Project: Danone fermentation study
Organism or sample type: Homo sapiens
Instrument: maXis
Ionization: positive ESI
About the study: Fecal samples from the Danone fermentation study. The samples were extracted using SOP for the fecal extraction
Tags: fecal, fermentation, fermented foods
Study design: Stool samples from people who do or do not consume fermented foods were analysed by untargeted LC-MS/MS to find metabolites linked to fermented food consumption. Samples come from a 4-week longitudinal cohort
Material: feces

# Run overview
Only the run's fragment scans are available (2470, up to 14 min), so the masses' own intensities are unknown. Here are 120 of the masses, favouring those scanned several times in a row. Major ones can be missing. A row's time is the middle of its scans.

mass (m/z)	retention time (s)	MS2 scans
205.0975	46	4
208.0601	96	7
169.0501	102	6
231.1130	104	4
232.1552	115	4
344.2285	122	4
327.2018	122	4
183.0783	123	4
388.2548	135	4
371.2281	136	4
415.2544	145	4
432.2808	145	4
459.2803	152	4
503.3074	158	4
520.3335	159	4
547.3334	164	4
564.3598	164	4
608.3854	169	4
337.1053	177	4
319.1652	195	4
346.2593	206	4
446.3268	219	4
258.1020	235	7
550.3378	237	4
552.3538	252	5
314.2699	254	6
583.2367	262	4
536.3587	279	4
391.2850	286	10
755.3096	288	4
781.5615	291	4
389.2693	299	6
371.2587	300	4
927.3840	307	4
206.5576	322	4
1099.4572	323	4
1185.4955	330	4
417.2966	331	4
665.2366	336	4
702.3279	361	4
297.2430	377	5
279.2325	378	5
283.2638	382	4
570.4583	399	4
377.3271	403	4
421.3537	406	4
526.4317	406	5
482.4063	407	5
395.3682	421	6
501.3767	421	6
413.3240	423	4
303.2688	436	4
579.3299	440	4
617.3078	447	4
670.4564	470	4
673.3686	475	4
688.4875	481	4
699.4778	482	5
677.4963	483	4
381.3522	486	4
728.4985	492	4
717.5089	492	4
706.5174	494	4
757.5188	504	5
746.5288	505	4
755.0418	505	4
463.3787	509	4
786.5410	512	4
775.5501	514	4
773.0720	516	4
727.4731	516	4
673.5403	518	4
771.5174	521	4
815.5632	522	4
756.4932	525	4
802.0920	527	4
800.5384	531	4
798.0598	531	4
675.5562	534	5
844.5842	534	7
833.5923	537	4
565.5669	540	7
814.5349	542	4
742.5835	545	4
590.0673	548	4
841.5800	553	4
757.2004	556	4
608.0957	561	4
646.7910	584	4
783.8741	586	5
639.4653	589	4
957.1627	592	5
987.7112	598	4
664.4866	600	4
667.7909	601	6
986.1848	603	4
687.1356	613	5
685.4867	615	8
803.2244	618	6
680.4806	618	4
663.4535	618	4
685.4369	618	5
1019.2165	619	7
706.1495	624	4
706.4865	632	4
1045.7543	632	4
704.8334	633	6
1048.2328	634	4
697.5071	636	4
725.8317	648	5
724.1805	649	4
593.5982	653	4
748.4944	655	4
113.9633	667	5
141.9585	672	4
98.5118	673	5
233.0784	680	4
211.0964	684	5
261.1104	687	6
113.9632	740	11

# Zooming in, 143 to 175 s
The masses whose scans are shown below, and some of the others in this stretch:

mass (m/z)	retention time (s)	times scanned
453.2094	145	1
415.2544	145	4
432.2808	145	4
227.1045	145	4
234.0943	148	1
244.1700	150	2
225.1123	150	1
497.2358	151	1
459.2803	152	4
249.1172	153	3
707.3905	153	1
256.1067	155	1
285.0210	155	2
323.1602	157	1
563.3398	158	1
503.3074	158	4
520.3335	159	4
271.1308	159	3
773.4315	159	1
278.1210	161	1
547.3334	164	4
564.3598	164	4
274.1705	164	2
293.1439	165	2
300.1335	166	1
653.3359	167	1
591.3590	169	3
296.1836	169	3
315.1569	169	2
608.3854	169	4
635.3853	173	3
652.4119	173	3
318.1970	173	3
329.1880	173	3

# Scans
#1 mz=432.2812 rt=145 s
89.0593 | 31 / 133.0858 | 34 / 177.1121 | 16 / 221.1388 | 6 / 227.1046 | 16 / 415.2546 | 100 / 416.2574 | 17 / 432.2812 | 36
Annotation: Fragments: 415.2546 C18H39O10+, 133.0858 C6H13O3+, 89.0593 C4H9O2+. Likely Nonaethylene glycol, OCCOCCOCCOCCOCCOCCOCCOCCOCCO (C18H38O10, [M+NH4]+). Confidence 0.87.
Possible structures for C18H38O10 [M+NH4]+ (probability):
Nonaethylene glycol, OCCOCCOCCOCCOCCOCCOCCOCCOCCO, p=0.87
something else, p=0.13

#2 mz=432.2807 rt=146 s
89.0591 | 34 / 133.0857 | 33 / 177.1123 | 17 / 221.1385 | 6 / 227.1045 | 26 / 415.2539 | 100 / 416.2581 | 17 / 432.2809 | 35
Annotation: Peaks explained: 415.2539 C18H39O10+, 89.0591 C4H9O2+. Likely Nonaethylene glycol, OCCOCCOCCOCCOCCOCCOCCOCCOCCO (C18H38O10, [M+NH4]+). Confidence 0.87.
Possible structures for C18H38O10 [M+NH4]+ (probability):
Nonaethylene glycol, OCCOCCOCCOCCOCCOCCOCCOCCOCCO, p=0.87
something else, p=0.13

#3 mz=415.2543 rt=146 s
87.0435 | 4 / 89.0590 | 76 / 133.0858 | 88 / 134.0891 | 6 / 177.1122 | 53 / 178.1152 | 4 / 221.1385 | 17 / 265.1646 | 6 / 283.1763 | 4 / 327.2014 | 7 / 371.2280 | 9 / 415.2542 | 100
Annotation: Comes out with scan 1, and the two masses fit one molecule, C18H38O10, as [M+NH4]+ there and [M+H]+ here. Fragments: 177.1122 C8H17O4+, 133.0858 C6H13O3+, 89.0590 C4H9O2+. Putatively Nonaethylene glycol (C18H38O10, [M+H]+): C(CO)OCCOCCOCCOCCOCCOCCOCCOCCO

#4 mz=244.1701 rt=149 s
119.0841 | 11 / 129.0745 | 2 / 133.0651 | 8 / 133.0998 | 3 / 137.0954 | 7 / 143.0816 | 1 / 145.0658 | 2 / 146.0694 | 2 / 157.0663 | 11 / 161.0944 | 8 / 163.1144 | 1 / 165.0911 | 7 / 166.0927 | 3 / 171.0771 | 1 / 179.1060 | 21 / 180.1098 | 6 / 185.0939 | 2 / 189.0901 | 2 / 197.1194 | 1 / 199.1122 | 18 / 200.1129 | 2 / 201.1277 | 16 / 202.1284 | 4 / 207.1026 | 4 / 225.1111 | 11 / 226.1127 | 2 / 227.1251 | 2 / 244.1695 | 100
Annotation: Fragment formulas: 201.1277 C14H17O+, 199.1122 C14H15O+. Composition C16H22NO+; not identified further.

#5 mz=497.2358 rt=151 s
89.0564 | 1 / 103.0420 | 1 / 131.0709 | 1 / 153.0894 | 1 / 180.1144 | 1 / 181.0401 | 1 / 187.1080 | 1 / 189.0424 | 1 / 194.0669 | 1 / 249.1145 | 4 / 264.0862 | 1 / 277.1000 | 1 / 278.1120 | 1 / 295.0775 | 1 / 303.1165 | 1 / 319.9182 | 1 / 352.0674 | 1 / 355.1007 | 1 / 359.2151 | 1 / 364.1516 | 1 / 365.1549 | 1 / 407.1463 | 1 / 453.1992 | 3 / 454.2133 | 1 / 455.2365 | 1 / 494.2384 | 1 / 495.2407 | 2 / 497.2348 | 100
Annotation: Ion formula probably C20H42KO11+. This ion alone may not settle the call.

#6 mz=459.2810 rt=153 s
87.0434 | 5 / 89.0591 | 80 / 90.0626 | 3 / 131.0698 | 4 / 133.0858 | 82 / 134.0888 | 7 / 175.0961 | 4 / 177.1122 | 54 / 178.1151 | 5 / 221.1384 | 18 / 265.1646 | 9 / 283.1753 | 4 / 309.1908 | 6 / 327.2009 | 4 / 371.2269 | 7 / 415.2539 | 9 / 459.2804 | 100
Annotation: Fragment formulas: 133.0858 C6H13O3+, 89.0591 C4H9O2+. C20H42O11, seen as [M+H]+. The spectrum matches decaethylene glycol, OCCOCCOCCOCCOCCOCCOCCOCCOCCOCCO (MSI level 2).

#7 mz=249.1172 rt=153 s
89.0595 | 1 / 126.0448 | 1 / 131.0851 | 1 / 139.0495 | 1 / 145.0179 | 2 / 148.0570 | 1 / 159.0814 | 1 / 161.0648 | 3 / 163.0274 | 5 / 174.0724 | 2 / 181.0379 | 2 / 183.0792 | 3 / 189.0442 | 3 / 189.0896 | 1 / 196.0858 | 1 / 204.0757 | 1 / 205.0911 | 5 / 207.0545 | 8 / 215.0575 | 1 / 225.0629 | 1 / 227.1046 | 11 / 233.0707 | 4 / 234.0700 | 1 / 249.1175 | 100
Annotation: Low-mass fragments fit 89.0595 C4H9O2+.

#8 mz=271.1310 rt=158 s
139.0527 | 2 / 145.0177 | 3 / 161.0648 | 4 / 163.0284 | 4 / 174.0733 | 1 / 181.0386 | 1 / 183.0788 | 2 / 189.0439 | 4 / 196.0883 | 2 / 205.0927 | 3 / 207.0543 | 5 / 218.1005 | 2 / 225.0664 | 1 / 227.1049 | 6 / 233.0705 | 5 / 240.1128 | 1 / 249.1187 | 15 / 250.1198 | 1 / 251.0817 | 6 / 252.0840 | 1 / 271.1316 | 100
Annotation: Probably not a sample metabolite as such: calcium adduct ion, CaC9H24N2O3Na+. Confidence 0.55.

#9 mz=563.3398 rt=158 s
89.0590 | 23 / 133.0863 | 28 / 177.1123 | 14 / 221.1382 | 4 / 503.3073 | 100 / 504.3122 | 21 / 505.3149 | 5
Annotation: Low-mass fragments fit 133.0863 C6H13O3+, 89.0590 C4H9O2+. Often a marker: 133.0863 (polyethylene glycol unit), 89.0590 (polyethylene glycol unit); isomers are possible.

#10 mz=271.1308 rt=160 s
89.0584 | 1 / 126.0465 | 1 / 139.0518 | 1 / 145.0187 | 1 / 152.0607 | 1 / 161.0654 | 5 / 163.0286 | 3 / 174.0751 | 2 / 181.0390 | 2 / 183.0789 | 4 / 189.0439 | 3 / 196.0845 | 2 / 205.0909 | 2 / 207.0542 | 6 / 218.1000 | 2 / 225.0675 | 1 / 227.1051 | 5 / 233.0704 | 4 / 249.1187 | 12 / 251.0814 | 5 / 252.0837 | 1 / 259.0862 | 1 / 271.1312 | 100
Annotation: Probably not a sample metabolite as such: calcium adduct ion, CaC9H24N2O3Na+. Confidence 0.55.

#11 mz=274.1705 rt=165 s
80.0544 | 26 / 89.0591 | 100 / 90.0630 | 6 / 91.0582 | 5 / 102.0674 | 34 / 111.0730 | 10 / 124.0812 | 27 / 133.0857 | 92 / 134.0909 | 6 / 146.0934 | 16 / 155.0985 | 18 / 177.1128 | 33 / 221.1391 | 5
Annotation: Unknown.

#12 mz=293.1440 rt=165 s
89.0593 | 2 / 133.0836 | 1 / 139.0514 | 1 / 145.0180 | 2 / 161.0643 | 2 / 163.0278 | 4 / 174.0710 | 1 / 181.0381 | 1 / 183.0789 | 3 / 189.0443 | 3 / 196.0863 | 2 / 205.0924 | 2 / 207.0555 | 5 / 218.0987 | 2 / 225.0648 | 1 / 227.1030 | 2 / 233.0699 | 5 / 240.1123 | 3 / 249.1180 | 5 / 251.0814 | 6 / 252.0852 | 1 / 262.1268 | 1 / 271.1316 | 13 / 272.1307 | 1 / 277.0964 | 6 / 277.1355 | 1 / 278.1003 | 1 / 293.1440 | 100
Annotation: Probably not a sample metabolite as such: calcium adduct ion, CaC15H25O3+. Confidence 0.55.

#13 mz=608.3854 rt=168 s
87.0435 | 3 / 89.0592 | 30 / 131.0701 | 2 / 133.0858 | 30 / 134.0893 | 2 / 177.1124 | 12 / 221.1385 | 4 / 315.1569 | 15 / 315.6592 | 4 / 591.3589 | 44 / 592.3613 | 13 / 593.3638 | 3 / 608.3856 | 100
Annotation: Assigned ions: 591.3589 C26H55O14+, 133.0858 C6H13O3+, 89.0592 C4H9O2+. Likely HO-PEG13-OH, OCCOCCOCCOCCOCCOCCOCCOCCOCCOCCOCCOCCOCCO (C26H54O14, [M+NH4]+). Confidence 0.85.
Possible structures for C26H54O14 [M+NH4]+ (probability):
HO-PEG13-OH, OCCOCCOCCOCCOCCOCCOCCOCCOCCOCCOCCOCCOCCO, p=0.85
something else, p=0.15

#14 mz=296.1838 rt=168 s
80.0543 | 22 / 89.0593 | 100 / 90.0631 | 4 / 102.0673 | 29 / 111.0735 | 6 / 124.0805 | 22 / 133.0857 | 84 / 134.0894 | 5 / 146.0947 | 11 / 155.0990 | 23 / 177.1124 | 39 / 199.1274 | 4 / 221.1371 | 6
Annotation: Low-mass fragments fit 133.0857 C6H13O3+, 89.0593 C4H9O2+. Often a marker: 133.0857 (polyethylene glycol unit), 89.0593 (polyethylene glycol unit); isomers are possible.

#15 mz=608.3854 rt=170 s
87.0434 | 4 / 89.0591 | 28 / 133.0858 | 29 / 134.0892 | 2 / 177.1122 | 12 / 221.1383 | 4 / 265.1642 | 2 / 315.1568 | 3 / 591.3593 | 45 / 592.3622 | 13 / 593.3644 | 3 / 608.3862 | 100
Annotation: Assigned product ions: 591.3593 C26H55O14+, 133.0858 C6H13O3+. Likely HO-PEG13-OH, OCCOCCOCCOCCOCCOCCOCCOCCOCCOCCOCCOCCOCCO (C26H54O14, [M+NH4]+). Confidence 0.86. Class: Organooxygen compounds.
Possible structures for C26H54O14 [M+NH4]+ (probability):
HO-PEG13-OH, OCCOCCOCCOCCOCCOCCOCCOCCOCCOCCOCCOCCOCCO, p=0.86
something else, p=0.14

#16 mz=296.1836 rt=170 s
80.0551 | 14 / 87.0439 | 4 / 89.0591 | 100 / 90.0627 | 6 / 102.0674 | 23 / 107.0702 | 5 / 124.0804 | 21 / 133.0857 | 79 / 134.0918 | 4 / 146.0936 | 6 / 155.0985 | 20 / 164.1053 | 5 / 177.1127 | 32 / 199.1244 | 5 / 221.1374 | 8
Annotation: Low-mass fragments fit 133.0857 C6H13O3+, 89.0591 C4H9O2+. Often a marker: 133.0857 (polyethylene glycol unit), 89.0591 (polyethylene glycol unit); isomers are possible.

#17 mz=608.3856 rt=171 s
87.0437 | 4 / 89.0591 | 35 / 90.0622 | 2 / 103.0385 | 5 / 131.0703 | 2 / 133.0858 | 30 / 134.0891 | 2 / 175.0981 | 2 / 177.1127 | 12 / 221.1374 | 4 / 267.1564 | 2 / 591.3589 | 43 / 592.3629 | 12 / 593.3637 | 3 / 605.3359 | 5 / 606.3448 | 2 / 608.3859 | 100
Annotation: Assigned product ions: 591.3589 C26H55O14+, 177.1127 C8H17O4+, 133.0858 C6H13O3+, 89.0591 C4H9O2+. Likely HO-PEG13-OH, OCCOCCOCCOCCOCCOCCOCCOCCOCCOCCOCCOCCOCCO (C26H54O14, [M+NH4]+). Confidence 0.86. Class: Organooxygen compounds.
Possible structures for C26H54O14 [M+NH4]+ (probability):
HO-PEG13-OH, OCCOCCOCCOCCOCCOCCOCCOCCOCCOCCOCCOCCOCCO, p=0.86
something else, p=0.14

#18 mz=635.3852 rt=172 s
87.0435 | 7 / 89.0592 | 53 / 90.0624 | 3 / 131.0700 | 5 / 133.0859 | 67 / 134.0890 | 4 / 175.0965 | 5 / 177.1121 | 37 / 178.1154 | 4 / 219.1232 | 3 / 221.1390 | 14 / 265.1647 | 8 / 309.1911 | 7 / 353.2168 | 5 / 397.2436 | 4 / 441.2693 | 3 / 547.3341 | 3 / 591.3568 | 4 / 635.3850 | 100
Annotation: Peaks explained: 177.1121 C8H17O4+, 133.0859 C6H13O3+, 89.0592 C4H9O2+. Composition C28H59O15+; not identified further. Confidence 0.99.

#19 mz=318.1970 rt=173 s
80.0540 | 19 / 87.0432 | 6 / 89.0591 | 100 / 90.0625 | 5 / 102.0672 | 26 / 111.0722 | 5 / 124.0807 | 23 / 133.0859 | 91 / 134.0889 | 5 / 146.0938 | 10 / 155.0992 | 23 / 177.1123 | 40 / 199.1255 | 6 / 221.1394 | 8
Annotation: Low-mass fragments fit 89.0591 C4H9O2+. Often a marker: 89.0591 (polyethylene glycol unit); isomers are possible.

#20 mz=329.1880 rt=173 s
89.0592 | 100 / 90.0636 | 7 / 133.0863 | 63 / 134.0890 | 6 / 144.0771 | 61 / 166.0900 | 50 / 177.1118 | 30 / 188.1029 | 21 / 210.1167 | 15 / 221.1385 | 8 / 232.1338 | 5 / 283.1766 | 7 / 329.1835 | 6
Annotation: Low-mass fragments fit 133.0863 C6H13O3+, 89.0592 C4H9O2+. Often a marker: 133.0863 (polyethylene glycol unit), 89.0592 (polyethylene glycol unit); isomers are possible.

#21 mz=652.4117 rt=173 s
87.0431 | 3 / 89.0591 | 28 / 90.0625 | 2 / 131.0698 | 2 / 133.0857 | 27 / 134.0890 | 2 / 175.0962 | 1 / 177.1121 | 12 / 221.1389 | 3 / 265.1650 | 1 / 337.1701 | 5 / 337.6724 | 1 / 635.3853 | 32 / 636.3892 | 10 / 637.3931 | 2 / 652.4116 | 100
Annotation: Assigned product ions: 635.3853 C28H59O15+, 221.1389 C10H21O5+, 177.1121 C8H17O4+, 133.0857 C6H13O3+, 89.0591 C4H9O2+, 87.0431 C4H7O2+. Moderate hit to HO-PEG14-OH, C(O)COCCOCCOCCOCCOCCOCCOCCOCCOCCOCCOCCOCCOCCO; C28H58O15 as [M+NH4]+. The formula is firmer than the structure.

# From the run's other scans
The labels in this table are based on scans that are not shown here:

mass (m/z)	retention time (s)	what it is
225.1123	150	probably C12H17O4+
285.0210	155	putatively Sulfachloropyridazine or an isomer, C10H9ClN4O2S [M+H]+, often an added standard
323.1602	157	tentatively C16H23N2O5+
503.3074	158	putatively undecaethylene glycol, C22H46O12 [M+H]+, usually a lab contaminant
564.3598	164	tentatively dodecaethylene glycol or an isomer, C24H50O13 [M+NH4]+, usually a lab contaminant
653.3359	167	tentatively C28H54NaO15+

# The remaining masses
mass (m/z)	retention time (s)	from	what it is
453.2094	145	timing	probably [M+K]+ of the molecule that gives 415.2544 (putatively Nonaethylene glycol), usually a lab contaminant
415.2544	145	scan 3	putatively Nonaethylene glycol, C18H38O10 [M+H]+, usually a lab contaminant
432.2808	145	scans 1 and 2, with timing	probably [M+NH4]+ of the molecule that gives 415.2544 (putatively Nonaethylene glycol), usually a lab contaminant
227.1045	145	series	likely a PEG-type polymer or detergent, in a series 44.026 Da apart in neutral mass
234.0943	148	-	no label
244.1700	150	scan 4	probably C16H22NO+
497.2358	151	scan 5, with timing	probably [M+K]+ of the molecule that gives 459.2803 (putatively decaethylene glycol), usually a lab contaminant
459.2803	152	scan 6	putatively decaethylene glycol, C20H42O11 [M+H]+, usually a lab contaminant
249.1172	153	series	likely a PEG-type polymer or detergent, in a series 44.026 Da apart in neutral mass
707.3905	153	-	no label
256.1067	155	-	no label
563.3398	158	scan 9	no label
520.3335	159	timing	probably [M+NH4]+ of the molecule that gives 503.3074 (putatively undecaethylene glycol), usually a lab contaminant
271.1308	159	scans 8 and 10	probably a calcium adduct ion, in a PEG-type series, so probably a contaminant
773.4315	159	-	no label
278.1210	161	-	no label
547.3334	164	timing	probably [M+H]+ of the molecule that gives 564.3598 (tentatively dodecaethylene glycol or an isomer), usually a lab contaminant
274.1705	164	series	likely a PEG-type polymer or detergent, in a series 44.026 Da apart in neutral mass
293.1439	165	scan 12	probably a calcium adduct ion, in a PEG-type series, so probably a contaminant
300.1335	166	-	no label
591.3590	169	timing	probably [M+H]+ of the molecule that gives 608.3854 (likely HO-PEG13-OH), usually a lab contaminant
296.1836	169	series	likely a PEG-type polymer or detergent, in a series 44.026 Da apart in neutral mass
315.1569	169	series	likely a PEG-type polymer or detergent, in a series 44.026 Da apart in neutral mass
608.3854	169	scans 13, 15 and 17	likely HO-PEG13-OH, C26H54O14 [M+NH4]+, usually a lab contaminant
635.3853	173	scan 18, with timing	probably [M+H]+ of the molecule that gives 652.4119 (tentatively HO-PEG14-OH or an isomer), usually a lab contaminant
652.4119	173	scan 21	tentatively HO-PEG14-OH or an isomer, C28H58O15 [M+NH4]+, usually a lab contaminant
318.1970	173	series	likely a PEG-type polymer or detergent, in a series 44.026 Da apart in neutral mass
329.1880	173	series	likely a PEG-type polymer or detergent, in a series 44.026 Da apart in neutral mass

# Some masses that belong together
- At 145 s, 3 masses probably come from one molecule, putatively Nonaethylene glycol (C18H38O10), usually a lab contaminant: 415.2544 [M+H]+, 432.2808 [M+NH4]+ and 453.2094 [M+K]+.
- At 152 s, 2 masses probably come from one molecule, putatively decaethylene glycol (C20H42O11), usually a lab contaminant: 459.2803 [M+H]+ and 497.2358 [M+K]+.
- At 158 s, 2 masses probably come from one molecule, putatively undecaethylene glycol (C22H46O12), usually a lab contaminant: 503.3074 [M+H]+ and 520.3335 [M+NH4]+.
- At 164 s, 2 masses probably come from one molecule, tentatively dodecaethylene glycol or an isomer (C24H50O13), usually a lab contaminant: 564.3598 [M+NH4]+ and 547.3334 [M+H]+.
- At 169 s, 2 masses probably come from one molecule, likely HO-PEG13-OH (C26H54O14), usually a lab contaminant: 608.3854 [M+NH4]+ and 591.3590 [M+H]+.
- At 173 s, 2 masses probably come from one molecule, tentatively HO-PEG14-OH or an isomer (C28H58O15), usually a lab contaminant: 652.4119 [M+NH4]+ and 635.3853 [M+H]+.